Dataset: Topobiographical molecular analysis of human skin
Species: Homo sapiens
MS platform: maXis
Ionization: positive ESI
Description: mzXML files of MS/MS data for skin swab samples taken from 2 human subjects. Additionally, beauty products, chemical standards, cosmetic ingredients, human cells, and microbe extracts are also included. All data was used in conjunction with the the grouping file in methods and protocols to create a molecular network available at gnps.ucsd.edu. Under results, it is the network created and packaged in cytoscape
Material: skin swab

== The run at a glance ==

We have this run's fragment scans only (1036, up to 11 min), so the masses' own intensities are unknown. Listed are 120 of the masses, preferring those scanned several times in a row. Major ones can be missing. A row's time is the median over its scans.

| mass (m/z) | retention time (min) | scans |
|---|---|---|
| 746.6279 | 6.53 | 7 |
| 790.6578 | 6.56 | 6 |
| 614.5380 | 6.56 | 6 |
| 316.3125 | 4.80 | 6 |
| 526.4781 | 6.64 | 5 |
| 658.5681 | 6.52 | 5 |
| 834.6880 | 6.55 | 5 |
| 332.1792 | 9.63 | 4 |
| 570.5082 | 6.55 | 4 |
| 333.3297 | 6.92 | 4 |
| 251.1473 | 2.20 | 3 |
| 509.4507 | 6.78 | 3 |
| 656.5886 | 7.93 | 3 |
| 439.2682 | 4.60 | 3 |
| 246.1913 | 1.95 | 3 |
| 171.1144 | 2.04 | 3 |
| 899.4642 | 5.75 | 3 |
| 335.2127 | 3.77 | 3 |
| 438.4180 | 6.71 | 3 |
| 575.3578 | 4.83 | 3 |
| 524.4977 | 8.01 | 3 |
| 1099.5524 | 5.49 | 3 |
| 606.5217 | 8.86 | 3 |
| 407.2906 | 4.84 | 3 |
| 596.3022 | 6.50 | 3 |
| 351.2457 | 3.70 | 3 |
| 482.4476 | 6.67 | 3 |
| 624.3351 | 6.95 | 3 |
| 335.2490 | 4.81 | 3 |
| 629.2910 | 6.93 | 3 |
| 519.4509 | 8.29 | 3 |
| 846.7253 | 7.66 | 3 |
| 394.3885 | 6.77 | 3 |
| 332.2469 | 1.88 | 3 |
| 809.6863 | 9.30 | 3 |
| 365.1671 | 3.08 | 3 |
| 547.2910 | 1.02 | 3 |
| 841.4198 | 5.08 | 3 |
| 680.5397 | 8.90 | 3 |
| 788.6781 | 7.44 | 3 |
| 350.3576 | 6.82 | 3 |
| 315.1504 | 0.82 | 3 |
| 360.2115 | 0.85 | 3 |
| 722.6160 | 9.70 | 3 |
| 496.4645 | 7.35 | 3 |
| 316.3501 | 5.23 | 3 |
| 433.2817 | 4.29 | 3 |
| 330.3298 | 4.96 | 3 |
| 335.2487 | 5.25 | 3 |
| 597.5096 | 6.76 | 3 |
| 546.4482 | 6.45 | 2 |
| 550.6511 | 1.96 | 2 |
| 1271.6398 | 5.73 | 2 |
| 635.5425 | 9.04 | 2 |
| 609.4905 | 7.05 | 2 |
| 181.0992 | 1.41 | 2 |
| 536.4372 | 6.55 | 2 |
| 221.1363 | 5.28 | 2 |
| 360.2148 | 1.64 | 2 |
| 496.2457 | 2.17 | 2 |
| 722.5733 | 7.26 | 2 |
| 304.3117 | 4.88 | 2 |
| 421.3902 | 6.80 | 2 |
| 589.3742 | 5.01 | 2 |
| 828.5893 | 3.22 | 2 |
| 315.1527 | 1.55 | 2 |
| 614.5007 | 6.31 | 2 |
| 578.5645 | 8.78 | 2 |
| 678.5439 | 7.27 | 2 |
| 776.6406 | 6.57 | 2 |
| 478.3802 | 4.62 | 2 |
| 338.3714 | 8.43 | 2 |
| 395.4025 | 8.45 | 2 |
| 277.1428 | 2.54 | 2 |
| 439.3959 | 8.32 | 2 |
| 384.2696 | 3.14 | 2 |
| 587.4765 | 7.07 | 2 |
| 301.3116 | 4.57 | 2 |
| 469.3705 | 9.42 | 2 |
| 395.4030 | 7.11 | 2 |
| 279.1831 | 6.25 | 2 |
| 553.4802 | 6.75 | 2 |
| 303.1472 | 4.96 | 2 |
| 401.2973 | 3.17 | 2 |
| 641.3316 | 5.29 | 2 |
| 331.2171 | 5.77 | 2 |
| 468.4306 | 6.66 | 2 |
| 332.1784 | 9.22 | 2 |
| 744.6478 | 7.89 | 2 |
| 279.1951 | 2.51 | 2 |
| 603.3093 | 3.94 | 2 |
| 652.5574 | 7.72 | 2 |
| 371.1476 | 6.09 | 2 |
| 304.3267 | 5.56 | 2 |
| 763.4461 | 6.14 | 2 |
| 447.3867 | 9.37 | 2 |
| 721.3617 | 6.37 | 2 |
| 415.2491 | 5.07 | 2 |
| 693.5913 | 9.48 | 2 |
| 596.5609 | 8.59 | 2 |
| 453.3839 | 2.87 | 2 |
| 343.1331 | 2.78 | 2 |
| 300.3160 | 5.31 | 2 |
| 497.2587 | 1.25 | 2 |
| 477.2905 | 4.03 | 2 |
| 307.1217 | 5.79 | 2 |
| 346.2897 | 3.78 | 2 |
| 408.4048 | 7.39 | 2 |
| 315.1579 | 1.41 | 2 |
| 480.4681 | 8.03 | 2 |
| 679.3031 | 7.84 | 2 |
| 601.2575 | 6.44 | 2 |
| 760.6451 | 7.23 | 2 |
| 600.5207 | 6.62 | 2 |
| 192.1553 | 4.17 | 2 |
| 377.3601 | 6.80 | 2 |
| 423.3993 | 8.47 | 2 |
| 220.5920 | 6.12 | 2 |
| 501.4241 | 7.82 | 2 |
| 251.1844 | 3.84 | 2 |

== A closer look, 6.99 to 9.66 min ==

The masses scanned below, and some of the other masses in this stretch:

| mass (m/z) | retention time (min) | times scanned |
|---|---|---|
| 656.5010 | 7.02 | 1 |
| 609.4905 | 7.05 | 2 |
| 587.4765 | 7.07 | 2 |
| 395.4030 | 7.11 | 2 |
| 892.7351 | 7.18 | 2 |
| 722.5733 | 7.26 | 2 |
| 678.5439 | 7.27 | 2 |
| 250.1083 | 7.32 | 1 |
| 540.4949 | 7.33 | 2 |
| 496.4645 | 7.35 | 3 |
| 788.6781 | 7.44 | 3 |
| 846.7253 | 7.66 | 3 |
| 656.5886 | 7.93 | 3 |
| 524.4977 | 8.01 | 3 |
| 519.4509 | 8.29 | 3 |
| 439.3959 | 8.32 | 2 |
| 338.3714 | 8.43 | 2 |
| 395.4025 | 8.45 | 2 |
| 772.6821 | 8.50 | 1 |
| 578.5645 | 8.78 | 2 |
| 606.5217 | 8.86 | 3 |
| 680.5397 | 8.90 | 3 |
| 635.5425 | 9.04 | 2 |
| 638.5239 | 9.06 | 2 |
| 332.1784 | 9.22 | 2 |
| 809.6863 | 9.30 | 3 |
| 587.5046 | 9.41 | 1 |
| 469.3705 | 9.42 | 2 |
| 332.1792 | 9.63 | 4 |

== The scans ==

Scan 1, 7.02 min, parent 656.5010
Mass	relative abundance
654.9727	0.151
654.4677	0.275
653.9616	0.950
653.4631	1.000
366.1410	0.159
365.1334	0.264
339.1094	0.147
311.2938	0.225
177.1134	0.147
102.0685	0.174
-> Best ion formula, uncertain: C34H71O11+. What was isolated is the M+1 isotope of that ion.

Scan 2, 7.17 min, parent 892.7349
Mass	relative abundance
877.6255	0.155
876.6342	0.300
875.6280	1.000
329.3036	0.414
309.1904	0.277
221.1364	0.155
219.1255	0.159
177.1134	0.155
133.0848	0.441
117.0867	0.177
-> Best ion formula, uncertain: C57H98NO6+. This scan alone may not settle the call.

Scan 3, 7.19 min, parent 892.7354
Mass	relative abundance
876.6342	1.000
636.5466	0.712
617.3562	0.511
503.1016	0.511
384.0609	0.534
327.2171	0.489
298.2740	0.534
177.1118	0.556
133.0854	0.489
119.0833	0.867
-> Best ion formula, uncertain: C57H98NO6+.

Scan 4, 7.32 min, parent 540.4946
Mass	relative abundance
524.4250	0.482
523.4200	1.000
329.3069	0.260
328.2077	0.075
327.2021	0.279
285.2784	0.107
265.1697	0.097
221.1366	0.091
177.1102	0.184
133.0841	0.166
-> Best ion formula, uncertain: C33H66NO4+. Much of the strong signal is not assigned to this ion.

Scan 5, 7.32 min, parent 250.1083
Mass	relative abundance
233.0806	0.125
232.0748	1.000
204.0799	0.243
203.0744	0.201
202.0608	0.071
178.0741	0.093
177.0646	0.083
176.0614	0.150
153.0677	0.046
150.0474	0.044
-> Reads as metal adduct ion.

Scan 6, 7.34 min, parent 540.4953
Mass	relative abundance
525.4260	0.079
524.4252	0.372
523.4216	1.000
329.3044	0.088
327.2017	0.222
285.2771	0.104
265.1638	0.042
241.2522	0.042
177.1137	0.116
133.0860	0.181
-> Best ion formula, uncertain: C33H66NO4+. Much of the strong signal is not assigned to this ion.

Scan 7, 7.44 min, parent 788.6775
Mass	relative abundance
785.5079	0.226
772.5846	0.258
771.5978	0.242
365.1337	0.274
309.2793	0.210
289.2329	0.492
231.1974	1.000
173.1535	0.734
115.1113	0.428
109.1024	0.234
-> Best ion formula, uncertain: C49H90NO6+.
Peaks:
  109.1024: C8H13+
  115.1113: C7H15O+
  173.1535: C10H21O2+
  289.2329: C16H33O4+
  309.2793: C20H37O2+

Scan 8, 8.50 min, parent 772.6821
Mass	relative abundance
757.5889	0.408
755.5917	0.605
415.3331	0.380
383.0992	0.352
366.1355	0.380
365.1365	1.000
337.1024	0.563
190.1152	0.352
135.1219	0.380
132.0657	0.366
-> Best ion formula, uncertain: C49H90NO5+.

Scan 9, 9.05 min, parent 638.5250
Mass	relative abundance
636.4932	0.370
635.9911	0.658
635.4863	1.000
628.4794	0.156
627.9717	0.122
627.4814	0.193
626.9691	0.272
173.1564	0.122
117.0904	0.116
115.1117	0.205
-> Best ion formula, uncertain: C34H72NO9+. This scan alone may not settle the call. Much of the strong signal is not assigned to this ion.

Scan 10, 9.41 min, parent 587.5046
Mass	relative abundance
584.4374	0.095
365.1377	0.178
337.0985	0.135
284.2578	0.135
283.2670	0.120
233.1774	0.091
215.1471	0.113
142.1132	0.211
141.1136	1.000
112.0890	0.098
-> Best ion formula, uncertain: C36H68NaO4+. This ion alone may not settle the call. Much of the strong signal is not assigned to this ion.

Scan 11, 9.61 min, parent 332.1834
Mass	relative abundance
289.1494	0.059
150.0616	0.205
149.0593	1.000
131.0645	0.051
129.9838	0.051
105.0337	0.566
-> Best ion formula, uncertain: C19H26NO4+. This scan alone may not settle the call.
Peaks:
  105.0337: C7H5O+
  149.0593: C9H9O2+

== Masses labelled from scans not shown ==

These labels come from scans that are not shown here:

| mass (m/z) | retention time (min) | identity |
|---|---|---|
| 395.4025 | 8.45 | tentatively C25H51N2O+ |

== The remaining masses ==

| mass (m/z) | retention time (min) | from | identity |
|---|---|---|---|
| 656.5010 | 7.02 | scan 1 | perhaps an isotope peak of C34H71O11+ |
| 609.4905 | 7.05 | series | probably a PEG-type polymer or detergent, in a series with steps of C2H4O |
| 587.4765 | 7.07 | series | probably a PEG-type polymer or detergent, in a series with steps of C2H4O |
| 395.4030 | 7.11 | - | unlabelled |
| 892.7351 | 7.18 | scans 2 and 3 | tentatively C57H98NO6+, in a PEG-type series, so probably a contaminant |
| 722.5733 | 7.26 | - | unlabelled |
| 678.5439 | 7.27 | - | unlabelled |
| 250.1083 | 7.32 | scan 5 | probably a metal adduct ion |
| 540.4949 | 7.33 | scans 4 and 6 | tentatively C33H66NO4+ (the spectrum may be mixed), in a PEG-type series, so probably a contaminant |
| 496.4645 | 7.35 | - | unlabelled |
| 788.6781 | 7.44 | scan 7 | tentatively C49H90NO6+ |
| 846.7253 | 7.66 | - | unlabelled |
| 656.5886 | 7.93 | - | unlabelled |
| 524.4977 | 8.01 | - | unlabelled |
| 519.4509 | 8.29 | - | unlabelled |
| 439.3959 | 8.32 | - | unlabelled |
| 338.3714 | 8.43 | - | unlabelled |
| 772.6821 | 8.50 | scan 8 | tentatively C49H90NO5+ |
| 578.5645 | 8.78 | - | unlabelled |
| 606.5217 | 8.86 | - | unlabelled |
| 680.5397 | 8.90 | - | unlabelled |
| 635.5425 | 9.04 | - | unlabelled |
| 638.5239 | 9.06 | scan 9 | tentatively C34H72NO9+ (the spectrum may be mixed) |
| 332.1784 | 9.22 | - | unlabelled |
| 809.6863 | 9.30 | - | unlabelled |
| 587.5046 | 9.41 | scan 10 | tentatively C36H68NaO4+ (the spectrum may be mixed) |
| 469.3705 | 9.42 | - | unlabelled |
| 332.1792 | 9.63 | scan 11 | tentatively C19H26NO4+ |